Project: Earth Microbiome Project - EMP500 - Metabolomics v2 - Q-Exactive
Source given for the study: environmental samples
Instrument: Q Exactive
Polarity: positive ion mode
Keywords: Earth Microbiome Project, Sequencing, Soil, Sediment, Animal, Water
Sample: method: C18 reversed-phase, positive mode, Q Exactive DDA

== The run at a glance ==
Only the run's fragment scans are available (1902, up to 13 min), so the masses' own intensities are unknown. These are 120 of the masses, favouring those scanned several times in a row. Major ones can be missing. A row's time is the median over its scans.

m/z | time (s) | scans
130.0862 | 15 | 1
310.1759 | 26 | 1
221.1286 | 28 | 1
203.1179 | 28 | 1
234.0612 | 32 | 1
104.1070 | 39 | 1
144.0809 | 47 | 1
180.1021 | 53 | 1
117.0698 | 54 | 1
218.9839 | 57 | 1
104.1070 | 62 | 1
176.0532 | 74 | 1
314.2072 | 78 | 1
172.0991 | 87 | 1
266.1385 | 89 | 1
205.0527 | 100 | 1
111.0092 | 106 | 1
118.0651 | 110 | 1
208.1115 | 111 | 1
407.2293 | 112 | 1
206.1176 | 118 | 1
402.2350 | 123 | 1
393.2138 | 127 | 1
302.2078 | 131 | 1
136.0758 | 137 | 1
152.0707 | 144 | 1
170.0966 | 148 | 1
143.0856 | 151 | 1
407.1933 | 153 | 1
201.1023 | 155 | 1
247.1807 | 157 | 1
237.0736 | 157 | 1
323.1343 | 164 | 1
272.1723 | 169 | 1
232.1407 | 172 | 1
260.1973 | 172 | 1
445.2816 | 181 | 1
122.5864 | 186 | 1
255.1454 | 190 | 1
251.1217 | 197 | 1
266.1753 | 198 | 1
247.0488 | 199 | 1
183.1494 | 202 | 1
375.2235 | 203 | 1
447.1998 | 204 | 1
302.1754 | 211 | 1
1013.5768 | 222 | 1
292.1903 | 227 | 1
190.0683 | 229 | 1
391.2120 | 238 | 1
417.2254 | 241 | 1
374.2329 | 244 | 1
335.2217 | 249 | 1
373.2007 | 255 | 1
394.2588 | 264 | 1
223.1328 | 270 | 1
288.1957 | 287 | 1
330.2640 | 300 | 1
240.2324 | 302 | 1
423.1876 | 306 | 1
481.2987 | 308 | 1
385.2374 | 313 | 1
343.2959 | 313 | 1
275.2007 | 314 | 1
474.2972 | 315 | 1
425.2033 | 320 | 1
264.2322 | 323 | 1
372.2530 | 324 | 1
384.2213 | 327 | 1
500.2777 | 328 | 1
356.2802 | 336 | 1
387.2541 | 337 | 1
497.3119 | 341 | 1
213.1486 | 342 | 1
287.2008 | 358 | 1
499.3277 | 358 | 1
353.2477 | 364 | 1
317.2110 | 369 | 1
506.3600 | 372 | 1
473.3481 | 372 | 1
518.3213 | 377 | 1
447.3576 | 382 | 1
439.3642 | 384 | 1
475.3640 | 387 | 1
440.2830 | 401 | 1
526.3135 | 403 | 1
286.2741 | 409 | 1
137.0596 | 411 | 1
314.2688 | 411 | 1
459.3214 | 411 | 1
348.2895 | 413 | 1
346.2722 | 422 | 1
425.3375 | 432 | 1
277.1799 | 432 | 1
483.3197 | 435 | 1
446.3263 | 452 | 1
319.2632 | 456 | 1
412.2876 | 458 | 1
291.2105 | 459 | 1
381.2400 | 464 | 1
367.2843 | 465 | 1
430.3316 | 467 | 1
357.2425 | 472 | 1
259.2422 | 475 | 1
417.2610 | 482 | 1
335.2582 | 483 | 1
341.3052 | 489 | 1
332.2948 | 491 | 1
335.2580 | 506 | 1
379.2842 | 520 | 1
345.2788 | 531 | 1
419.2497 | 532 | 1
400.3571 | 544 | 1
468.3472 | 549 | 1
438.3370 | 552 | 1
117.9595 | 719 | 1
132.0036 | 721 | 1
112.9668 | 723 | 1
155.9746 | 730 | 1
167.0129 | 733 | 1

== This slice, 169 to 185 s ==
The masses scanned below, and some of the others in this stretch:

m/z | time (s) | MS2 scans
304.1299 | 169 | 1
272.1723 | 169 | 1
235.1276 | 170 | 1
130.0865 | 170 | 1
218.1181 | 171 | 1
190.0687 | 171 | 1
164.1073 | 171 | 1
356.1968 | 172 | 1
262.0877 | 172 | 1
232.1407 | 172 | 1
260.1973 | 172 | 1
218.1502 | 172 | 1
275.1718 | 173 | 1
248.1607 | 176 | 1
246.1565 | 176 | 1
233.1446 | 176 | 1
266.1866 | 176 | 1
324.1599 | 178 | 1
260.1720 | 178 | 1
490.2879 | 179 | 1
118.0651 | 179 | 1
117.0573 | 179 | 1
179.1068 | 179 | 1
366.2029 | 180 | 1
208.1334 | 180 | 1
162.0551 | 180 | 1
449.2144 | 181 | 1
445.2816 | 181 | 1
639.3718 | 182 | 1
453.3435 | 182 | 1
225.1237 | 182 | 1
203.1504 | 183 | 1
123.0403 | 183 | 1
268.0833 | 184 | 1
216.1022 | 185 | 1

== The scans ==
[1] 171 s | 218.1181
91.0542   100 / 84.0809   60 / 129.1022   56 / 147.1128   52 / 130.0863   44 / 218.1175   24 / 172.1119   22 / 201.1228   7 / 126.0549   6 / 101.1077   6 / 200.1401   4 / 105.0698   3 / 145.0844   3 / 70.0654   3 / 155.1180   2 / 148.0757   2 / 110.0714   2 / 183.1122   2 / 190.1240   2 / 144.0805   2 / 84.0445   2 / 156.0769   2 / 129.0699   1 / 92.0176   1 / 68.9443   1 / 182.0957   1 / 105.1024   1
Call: Best ion formula, uncertain: C13H16NO2+. Estimated probability 0.56.
Assigned peaks: 218.1175 = C13H16NO2+ precursor; 172.1119 = C12H14N+ loss of CH2O2; 130.0863 = C6H12NO2+ loss of C7H4; 126.0549 = C6H8NO2+ loss of C7H8; 91.0542 = C7H7+; 84.0809 = C5H10N+

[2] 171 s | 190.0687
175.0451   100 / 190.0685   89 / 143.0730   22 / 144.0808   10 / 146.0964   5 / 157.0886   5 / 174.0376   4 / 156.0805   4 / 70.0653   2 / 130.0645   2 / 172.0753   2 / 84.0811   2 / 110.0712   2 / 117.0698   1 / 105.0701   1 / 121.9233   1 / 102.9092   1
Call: Composition C11H12NS+; not identified further. Estimated probability 0.98.
Assigned peaks: 190.0685 = C11H12NS+ precursor; 175.0451 = C10H9NS+•; 174.0376 = C10H8NS+ loss of CH4; 146.0964 = C10H12N+ loss of CS; 144.0808 = C10H10N+ loss of CH2S; 143.0730 = C10H9N+•

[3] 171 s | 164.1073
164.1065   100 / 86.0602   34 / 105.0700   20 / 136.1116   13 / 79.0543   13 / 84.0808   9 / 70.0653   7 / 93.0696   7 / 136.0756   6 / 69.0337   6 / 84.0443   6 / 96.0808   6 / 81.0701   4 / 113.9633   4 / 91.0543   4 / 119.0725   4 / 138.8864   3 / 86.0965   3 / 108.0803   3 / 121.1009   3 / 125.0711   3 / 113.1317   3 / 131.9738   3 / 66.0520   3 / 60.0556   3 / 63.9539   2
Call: Composition C10H14NO+; not identified further. Estimated probability 0.93.
Assigned peaks: 164.1065 = C10H14NO+ precursor; 136.1116 = C9H14N+ loss of CO; 136.0756 = C8H10NO+ loss of C2H4; 121.1009 = C9H13+ loss of HNCO; 119.0725 = C8H9N+•; 108.0803 = C7H10N+ loss of C3H4O; 105.0700 = C8H9+ loss of C2H5NO; 96.0808 = C6H10N+ loss of C4H4O; 93.0696 = C7H9+ loss of C3H5NO; 91.0543 = C7H7+ loss of C3H7NO; 86.0602 = C4H8NO+ loss of C6H6; 84.0808 = C5H10N+ loss of C5H4O; 84.0443 = C4H6NO+ loss of C6H8; 81.0701 = C6H9+ loss of C4H5NO; 79.0543 = C6H7+ loss of C4H7NO; 70.0653 = C4H8N+ loss of C6H6O; 69.0337 = C4H5O+ loss of C6H9N

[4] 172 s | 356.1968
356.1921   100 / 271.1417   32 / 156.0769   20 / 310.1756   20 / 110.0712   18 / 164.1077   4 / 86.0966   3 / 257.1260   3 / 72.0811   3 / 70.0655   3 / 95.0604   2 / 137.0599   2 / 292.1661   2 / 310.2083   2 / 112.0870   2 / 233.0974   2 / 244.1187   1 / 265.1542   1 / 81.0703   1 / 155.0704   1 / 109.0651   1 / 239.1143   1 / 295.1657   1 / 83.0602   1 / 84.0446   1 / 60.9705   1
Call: Small ions: 156.0769 C6H10N3O2+, 137.0599 C8H9O2+, 110.0712 C5H8N3+, 95.0604 C5H7N2+, 86.0966 C5H12N+, 72.0811 C4H10N+, 70.0655 C4H8N+. Possible markers: 110.0712 (histidine immonium).

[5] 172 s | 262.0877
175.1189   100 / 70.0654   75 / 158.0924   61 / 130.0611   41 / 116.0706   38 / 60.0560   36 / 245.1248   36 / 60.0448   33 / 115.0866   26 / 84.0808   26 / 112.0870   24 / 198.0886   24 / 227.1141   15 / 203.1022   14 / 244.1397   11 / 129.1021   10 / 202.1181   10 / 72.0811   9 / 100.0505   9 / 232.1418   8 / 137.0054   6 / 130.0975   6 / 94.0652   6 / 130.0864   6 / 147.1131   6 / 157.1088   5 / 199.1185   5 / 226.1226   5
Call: Small ions: 147.1131 C6H15N2O2+, 130.0864 C6H12NO2+, 94.0652 C6H8N+, 84.0808 C5H10N+, 72.0811 C4H10N+, 70.0654 C4H8N+, 60.0448 C2H6NO+. Possible markers: 84.0808 (lysine or pipecolate immonium), 70.0654 (proline immonium).

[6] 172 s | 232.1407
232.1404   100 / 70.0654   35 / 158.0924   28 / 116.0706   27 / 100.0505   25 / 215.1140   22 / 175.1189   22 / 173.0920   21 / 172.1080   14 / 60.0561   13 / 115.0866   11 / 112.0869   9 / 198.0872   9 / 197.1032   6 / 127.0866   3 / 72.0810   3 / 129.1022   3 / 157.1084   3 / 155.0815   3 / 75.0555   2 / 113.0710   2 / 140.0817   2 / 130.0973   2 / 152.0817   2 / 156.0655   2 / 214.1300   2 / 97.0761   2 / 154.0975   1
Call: Tentatively Gly-Arg, N=C(N)NCCCC(NC(=O)CN)C(=O)O or a related isomer (C8H17N5O3, [M+H]+). Estimated probability 0.52. Likely class: Carboxylic acids and derivatives.
Structure candidates for C8H17N5O3 [M+H]+, most likely first: Gly-Arg, N=C(N)NCCCC(NC(=O)CN)C(=O)O (0.42); Arginylglycine, N=C(N)NCCCC(N)C(=O)NCC(=O)O (0.03); other (0.55)
Assigned peaks: 232.1404 = C8H18N5O3+ precursor; 215.1140 = C8H15N4O3+ loss of NH3; 214.1300 = C8H16N5O2+ loss of H2O; 197.1032 = C8H13N4O2+ loss of H2O + NH3; 175.1189 = C6H15N4O2+ loss of C2H3NO; 173.0920 = C7H13N2O3+ loss of CH5N3; 172.1080 = C7H14N3O2+ loss of CH4N2O; 158.0924 = C6H12N3O2+ loss of C2H6N2O; 157.1084 = C6H13N4O+ loss of C2H5NO2; 155.0815 = C7H11N2O2+ loss of CH7N3O; 152.0817 = C7H10N3O+; 140.0817 = C6H10N3O+ loss of C2H8N2O2; 130.0973 = C5H12N3O+; 129.1022 = C6H13N2O+; 127.0866 = C6H11N2O+; 116.0706 = C5H10NO2+; 115.0866 = C5H11N2O+; 113.0710 = C5H9N2O+; 112.0869 = C5H10N3+; 100.0505 = C3H6N3O+; 97.0761 = C5H9N2+; 75.0555 = C2H7N2O+; 72.0810 = C4H10N+; 70.0654 = C4H8N+

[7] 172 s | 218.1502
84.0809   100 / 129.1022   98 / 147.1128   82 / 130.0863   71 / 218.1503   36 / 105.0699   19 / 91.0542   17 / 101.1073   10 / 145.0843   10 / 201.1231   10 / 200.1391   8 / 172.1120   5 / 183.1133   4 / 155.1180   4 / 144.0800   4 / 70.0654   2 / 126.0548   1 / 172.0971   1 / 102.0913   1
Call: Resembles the [M+H]+ spectrum of C4:0 N-Acyl Lysine (CCCC(=O)NCCCCC(N)C(=O)O, m/z 217.1547); the precursor differs by +N -CH. Likely C9H19N3O3, observed as [M+H]+. The link is tentative.
Assigned peaks: 218.1503 = C9H20N3O3+ precursor; 201.1231 = C9H17N2O3+ loss of NH3; 200.1391 = C9H18N3O2+ loss of H2O; 183.1133 = C9H15N2O2+ loss of H2O + NH3; 155.1180 = C8H15N2O+ loss of CH5NO2; 147.1128 = C6H15N2O2+ loss of C3H5NO; 130.0863 = C6H12NO2+ loss of C3H8N2O; 129.1022 = C6H13N2O+ loss of C3H7NO2; 102.0913 = C5H12NO+; 101.1073 = C5H13N2+; 84.0809 = C5H10N+

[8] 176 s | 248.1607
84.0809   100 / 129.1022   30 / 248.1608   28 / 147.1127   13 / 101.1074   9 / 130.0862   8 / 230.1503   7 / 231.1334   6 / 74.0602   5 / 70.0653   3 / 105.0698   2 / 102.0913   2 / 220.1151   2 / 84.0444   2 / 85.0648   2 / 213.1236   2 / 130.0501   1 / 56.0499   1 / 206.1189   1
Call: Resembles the [M+H]+ spectrum of Lysyl-serine (NCCCCC(N)C(=O)NC(CO)C(=O)O, m/z 234.1448); the precursor differs by +CH2. So [M+H]+ of C10H21N3O4. Suggests one more CH2 (methylated form or homolog).
Assigned peaks: 248.1608 = C10H22N3O4+ precursor; 231.1334 = C10H19N2O4+ loss of NH3; 230.1503 = C10H20N3O3+ loss of H2O; 213.1236 = C10H17N2O3+ loss of H2O + NH3; 147.1127 = C6H15N2O2+; 130.0862 = C6H12NO2+; 129.1022 = C6H13N2O+; 102.0913 = C5H12NO+; 101.1074 = C5H13N2+; 85.0648 = C5H9O+; 84.0809 = C5H10N+; 70.0653 = C4H8N+; 56.0499 = C3H6N+

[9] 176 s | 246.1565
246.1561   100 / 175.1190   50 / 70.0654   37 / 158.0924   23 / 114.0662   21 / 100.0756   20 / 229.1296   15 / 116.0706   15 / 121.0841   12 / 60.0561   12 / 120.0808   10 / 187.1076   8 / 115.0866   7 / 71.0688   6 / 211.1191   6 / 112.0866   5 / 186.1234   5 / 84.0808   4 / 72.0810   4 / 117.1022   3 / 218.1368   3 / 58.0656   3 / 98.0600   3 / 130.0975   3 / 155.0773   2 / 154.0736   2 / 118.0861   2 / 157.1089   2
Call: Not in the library, but it fragments like 2-(2-amino-5-carbamimidamidopentanamido)-3-methylpentanoic acid (CCC(C)C(NC(=O)C(N)CCCN=C(N)N)C(=O)O) offset by -42.0470 = -C3H6. That gives C9H19N5O3 ([M+H]+). The formula is firmer than the structure.
Assigned peaks: 246.1561 = C9H20N5O3+ precursor; 229.1296 = C9H17N4O3+ loss of NH3; 211.1191 = C9H15N4O2+ loss of H2O + NH3; 187.1076 = C8H15N2O3+ loss of CH5N3; 186.1234 = C8H16N3O2+ loss of CH4N2O; 175.1190 = C6H15N4O2+ loss of C3H5NO; 158.0924 = C6H12N3O2+ loss of C3H8N2O; 157.1089 = C6H13N4O+ loss of C3H7NO2; 130.0975 = C5H12N3O+; 116.0706 = C5H10NO2+; 115.0866 = C5H11N2O+; 114.0662 = C4H8N3O+; 112.0866 = C5H10N3+; 98.0600 = C5H8NO+; 84.0808 = C5H10N+; 72.0810 = C4H10N+; 70.0654 = C4H8N+

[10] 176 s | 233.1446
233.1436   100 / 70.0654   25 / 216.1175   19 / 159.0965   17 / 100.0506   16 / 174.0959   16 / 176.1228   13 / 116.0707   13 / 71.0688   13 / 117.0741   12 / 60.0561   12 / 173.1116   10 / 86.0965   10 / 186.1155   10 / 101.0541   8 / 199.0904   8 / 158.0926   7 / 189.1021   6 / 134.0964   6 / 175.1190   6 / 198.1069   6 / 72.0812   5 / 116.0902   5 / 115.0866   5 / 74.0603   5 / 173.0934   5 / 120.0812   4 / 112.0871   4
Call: Composition C8H18N5O3+; not identified further. The selected precursor is its M+1 isotope peak.

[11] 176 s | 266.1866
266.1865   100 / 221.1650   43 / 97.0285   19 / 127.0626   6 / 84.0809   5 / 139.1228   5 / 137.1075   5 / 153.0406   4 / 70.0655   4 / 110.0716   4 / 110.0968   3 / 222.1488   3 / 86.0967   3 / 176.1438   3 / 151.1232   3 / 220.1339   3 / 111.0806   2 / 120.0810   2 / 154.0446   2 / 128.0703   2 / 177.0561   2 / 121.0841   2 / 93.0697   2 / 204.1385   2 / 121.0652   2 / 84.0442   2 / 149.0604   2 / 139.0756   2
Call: Losses from the precursor: CH3NO to 221.1650. Tentative formulas, best first: C14H24N3O2+ 0.89. If right, neutral C14H23N3O2, [M+H]+. If C14H24N3O2+: fragment formulas: 222.1488 C13H20NO2+, 221.1650 C13H21N2O+, 220.1339 C13H18NO2+, 204.1385 C13H18NO+, 176.1438 C12H18N+, 151.1232 C9H15N2+, 139.1228 C8H15N2+, 137.1075 C8H13N2+, 128.0703 C6H10NO2+, 120.0810 C8H10N+, 111.0806 C7H11O+, 110.0968 C7H12N+, 110.0716 C5H8N3+, 97.0285 C5H5O2+, 93.0697 C7H9+, 86.0967 C5H12N+, 84.0809 C5H10N+, 70.0655 C4H8N+.

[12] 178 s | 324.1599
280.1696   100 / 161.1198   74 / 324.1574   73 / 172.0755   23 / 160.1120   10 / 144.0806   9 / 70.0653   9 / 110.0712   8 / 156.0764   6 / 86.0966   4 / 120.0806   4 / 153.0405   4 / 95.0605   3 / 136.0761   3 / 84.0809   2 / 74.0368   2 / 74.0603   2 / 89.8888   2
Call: Losses from the precursor: CO2 to 280.1696. Tentative formulas, best first: C20H22NO3+ 0.87. If right, neutral C20H21NO3, [M+H]+. If C20H22NO3+: peaks explained: 280.1696 C19H22NO+, 172.0755 C11H10NO+, 160.1120 C11H14N+, 144.0806 C10H10N+, 120.0806 C8H10N+, 86.0966 C5H12N+, 70.0653 C4H8N+.

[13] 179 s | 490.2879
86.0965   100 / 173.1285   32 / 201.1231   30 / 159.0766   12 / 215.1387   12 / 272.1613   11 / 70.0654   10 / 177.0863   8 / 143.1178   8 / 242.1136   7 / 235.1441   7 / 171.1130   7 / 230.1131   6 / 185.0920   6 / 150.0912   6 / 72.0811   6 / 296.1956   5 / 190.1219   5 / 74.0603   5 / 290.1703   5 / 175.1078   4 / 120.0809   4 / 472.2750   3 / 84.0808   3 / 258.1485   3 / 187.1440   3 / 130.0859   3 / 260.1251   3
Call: C21H40N5O8+; most likely C21H39N5O8 as [M+H]+. No structure assigned. Estimated probability 0.94.
Assigned peaks: 290.1703 = C12H24N3O5+; 272.1613 = C12H22N3O4+; 242.1136 = C10H16N3O4+; 235.1441 = C13H19N2O2+; 230.1131 = C9H16N3O4+; 215.1387 = C10H19N2O3+; 201.1231 = C9H17N2O3+; 190.1219 = C12H16NO+; 185.0920 = C8H13N2O3+; 177.0863 = C6H13N2O4+; 173.1285 = C8H17N2O2+; 171.1130 = C8H15N2O2+; 159.0766 = C6H11N2O3+; 150.0912 = C9H12NO+; 143.1178 = C7H15N2O+; 86.0965 = C5H12N+; 74.0603 = C3H8NO+; 72.0811 = C4H10N+; 70.0654 = C4H8N+

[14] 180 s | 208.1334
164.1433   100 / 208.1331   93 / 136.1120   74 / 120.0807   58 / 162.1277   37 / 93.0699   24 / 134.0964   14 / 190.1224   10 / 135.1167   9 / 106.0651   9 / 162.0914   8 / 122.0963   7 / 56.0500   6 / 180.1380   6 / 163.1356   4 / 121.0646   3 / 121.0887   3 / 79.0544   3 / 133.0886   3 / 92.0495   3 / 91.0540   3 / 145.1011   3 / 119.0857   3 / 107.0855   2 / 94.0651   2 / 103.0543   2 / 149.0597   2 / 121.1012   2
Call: Composition C12H18NO2+; not identified further. Estimated probability 0.98.
Assigned peaks: 208.1331 = C12H18NO2+ precursor; 190.1224 = C12H16NO+ loss of H2O; 180.1380 = C11H18NO+ loss of CO; 164.1433 = C11H18N+ loss of CO2; 162.1277 = C11H16N+ loss of CH2O2; 162.0914 = C10H12NO+ loss of C2H6O; 136.1120 = C9H14N+ loss of C3H4O2; 135.1167 = C10H15+ loss of C2H3NO2; 134.0964 = C9H12N+ loss of C3H6O2; 122.0963 = C8H12N+ loss of C4H6O2; 120.0807 = C8H10N+ loss of C4H8O2; 106.0651 = C7H8N+; 93.0699 = C7H9+; 56.0500 = C3H6N+

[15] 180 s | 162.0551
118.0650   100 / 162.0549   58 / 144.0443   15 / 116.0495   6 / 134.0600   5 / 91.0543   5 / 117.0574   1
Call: Putatively Indole-3-carboxylic acid (C9H7NO2, [M+H]+): O=C(O)c1c[nH]c2ccccc12.
Assigned peaks: 162.0549 = C9H8NO2+ precursor; 144.0443 = C9H6NO+ loss of H2O; 134.0600 = C8H8NO+ loss of CO; 118.0650 = C8H8N+ loss of CO2; 116.0495 = C8H6N+ loss of CH2O2; 91.0543 = C7H7+ loss of C2HNO2

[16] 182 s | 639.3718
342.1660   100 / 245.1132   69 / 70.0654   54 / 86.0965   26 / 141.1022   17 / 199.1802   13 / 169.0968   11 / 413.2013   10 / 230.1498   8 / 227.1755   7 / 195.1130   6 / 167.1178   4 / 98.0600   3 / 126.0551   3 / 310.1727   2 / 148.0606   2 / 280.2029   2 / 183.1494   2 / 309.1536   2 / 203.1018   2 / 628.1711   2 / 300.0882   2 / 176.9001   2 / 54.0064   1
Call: C30H51N6O9+; most likely C30H50N6O9 as [M+H]+. No structure assigned. Estimated probability 0.98. Likely class: Polypeptides.
Structure candidates for C30H50N6O9 [M+H]+, most likely first: CCC(C)C(N)C(=O)NC(C(=O)NC(C)C(=O)N1CCCC1C(=O)N1CCCC1C(=O)NC(CCC(=O)O)C(=O)O)C(C)CC (in silico) (0.08); CCC(C)C(N)C(=O)NC(CC(C)C)C(=O)NC(C)C(=O)N1CCCC1C(=O)N1CCCC1C(=O)NC(CCC(=O)O)C(=O)O (in silico) (0.03); other (0.89)
Assigned peaks: 342.1660 = C15H24N3O6+; 245.1132 = C10H17N2O5+; 230.1498 = C10H20N3O3+; 227.1755 = C12H23N2O2+; 199.1802 = C11H23N2O+; 195.1130 = C10H15N2O2+; 169.0968 = C8H13N2O2+; 141.1022 = C7H13N2O+; 86.0965 = C5H12N+; 70.0654 = C4H8N+

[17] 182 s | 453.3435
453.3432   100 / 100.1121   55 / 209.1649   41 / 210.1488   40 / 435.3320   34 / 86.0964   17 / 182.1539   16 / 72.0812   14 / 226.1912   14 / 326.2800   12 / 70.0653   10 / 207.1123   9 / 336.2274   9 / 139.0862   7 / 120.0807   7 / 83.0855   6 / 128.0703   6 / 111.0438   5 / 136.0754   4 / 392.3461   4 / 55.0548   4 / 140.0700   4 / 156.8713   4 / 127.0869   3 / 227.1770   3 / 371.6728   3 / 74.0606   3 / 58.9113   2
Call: Composition C24H45N4O4+; not identified further. Estimated probability 0.99. Likely class: Lactams.
Assigned peaks: 453.3432 = C24H45N4O4+ precursor; 435.3320 = C24H43N4O3+ loss of H2O; 336.2274 = C18H30N3O3+; 326.2800 = C18H36N3O2+; 226.1912 = C12H24N3O+; 210.1488 = C12H20NO2+; 209.1649 = C12H21N2O+; 207.1123 = C11H15N2O2+; 182.1539 = C11H20NO+; 140.0700 = C7H10NO2+; 139.0862 = C7H11N2O+; 136.0754 = C8H10NO+; 128.0703 = C6H10NO2+; 127.0869 = C6H11N2O+; 120.0807 = C8H10N+; 111.0438 = C6H7O2+; 100.1121 = C6H14N+; 86.0964 = C5H12N+; 83.0855 = C6H11+; 74.0606 = C3H8NO+; 72.0812 = C4H10N+; 70.0653 = C4H8N+; 55.0548 = C4H7+

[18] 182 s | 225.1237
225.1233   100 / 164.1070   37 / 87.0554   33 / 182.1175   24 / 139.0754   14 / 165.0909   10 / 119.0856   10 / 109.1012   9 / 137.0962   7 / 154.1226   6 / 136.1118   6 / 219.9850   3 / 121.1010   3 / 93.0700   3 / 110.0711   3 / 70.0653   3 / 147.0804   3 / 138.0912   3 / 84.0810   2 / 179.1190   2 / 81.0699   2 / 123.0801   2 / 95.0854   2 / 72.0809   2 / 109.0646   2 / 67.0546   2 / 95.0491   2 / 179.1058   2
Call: C11H17N2O3+; most likely C11H16N2O3 as [M+H]+. No structure assigned. Estimated probability 0.71.
Structure candidates for C11H16N2O3 [M+H]+, most likely first: Vinbarbital, CCC=C(C)C1(CC)C(=O)NC(=O)NC1=O (0.14); Butalbital, C=CCC1(CC(C)C)C(=O)NC(=O)NC1=O (0.11); 5-ethyl-5-[(E)-pent-2-en-3-yl]-1,3-diazinane-2,4,6-trione, CC=C(CC)C1(CC)C(=O)NC(=O)NC1=O (0.04); 5-Allyl-5-butylbarbituric acid, C=CCC1(CCCC)C(=O)NC(=O)NC1=O (0.04); other (0.67)
Assigned peaks: 225.1233 = C11H17N2O3+ precursor; 182.1175 = C10H16NO2+ loss of HNCO; 165.0909 = C10H13O2+ loss of CH4N2O; 164.1070 = C10H14NO+ loss of CH3NO2; 154.1226 = C9H16NO+ loss of C2HNO2; 147.0804 = C10H11O+ loss of CH6N2O2; 139.0754 = C8H11O2+ loss of C3H6N2O; 138.0912 = C8H12NO+ loss of C3H5NO2; 137.0962 = C9H13O+ loss of C2H4N2O2; 136.1118 = C9H14N+ loss of C2H3NO3; 123.0801 = C8H11O+; 121.1010 = C9H13+; 119.0856 = C9H11+; 109.1012 = C8H13+; 109.0646 = C7H9O+; 95.0854 = C7H11+; 95.0491 = C6H7O+; 93.0700 = C7H9+; 87.0554 = C3H7N2O+; 84.0810 = C5H10N+; 81.0699 = C6H9+; 72.0809 = C4H10N+; 70.0653 = C4H8N+; 67.0546 = C5H7+

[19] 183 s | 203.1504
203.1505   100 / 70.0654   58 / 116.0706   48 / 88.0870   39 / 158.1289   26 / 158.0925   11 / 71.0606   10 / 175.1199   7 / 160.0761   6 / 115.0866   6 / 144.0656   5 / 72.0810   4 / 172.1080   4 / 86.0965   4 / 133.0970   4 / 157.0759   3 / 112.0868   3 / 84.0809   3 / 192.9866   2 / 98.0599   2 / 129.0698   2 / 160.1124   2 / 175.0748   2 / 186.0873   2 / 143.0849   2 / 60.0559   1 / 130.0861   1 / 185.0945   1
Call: Tentatively Symmetric dimethylarginine, CN=C(NC)NCCCC(N)C(=O)O (C8H18N4O2, [M+H]+). Estimated probability 0.52. Likely class: Carboxylic acids and derivatives.
Structure candidates for C8H18N4O2 [M+H]+, most likely first: Symmetric dimethylarginine, CN=C(NC)NCCCC(N)C(=O)O (0.52); N,N-dimethylarginine, [H]N=C(NCCCC(N)C(=O)O)N(C)C (0.12); other (0.36)
Assigned peaks: 203.1505 = C8H19N4O2+ precursor; 175.1199 = C6H15N4O2+ loss of C2H4; 172.1080 = C7H14N3O2+ loss of CH5N; 158.1289 = C7H16N3O+ loss of CH3NO; 158.0925 = C6H12N3O2+ loss of C2H7N; 133.0970 = C5H13N2O2+ loss of C3H6N2; 116.0706 = C5H10NO2+ loss of C3H9N3; 115.0866 = C5H11N2O+ loss of C3H8N2O; 112.0868 = C5H10N3+ loss of C3H9NO2; 88.0870 = C3H10N3+; 86.0965 = C5H12N+; 84.0809 = C5H10N+; 72.0810 = C4H10N+; 71.0606 = C3H7N2+; 70.0654 = C4H8N+

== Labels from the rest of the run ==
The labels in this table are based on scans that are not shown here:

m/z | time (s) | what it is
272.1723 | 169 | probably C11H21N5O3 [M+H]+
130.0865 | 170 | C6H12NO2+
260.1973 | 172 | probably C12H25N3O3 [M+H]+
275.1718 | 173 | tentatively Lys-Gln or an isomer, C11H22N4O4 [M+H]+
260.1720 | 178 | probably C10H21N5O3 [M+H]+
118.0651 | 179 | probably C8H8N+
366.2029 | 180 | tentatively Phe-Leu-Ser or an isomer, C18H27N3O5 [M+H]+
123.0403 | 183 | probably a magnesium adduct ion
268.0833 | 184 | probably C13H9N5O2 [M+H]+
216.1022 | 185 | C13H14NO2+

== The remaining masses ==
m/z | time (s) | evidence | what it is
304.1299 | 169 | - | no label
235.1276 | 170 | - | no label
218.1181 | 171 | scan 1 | tentatively C13H16NO2+
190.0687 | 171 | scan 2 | C11H12NS+
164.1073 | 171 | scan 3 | C10H14NO+
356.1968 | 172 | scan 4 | no label
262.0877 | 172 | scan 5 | no label
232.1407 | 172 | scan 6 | tentatively Gly-Arg or an isomer, C8H17N5O3 [M+H]+
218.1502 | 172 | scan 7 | probably C9H19N3O3 [M+H]+
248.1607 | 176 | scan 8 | probably C10H21N3O4 [M+H]+
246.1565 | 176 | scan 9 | probably C9H19N5O3 [M+H]+
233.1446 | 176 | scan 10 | perhaps an isotope peak of C8H18N5O3+
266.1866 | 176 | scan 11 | no label
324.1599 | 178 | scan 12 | no label
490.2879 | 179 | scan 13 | probably C21H39N5O8 [M+H]+
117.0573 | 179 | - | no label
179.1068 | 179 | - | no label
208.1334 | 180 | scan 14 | C12H18NO2+
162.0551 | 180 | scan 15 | putatively Indole-3-carboxylic acid, C9H7NO2 [M+H]+
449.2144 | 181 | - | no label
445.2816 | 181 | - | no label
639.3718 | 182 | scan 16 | probably C30H50N6O9 [M+H]+
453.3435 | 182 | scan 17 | C24H45N4O4+
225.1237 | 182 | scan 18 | probably C11H16N2O3 [M+H]+
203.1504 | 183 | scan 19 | tentatively Symmetric dimethylarginine, C8H18N4O2 [M+H]+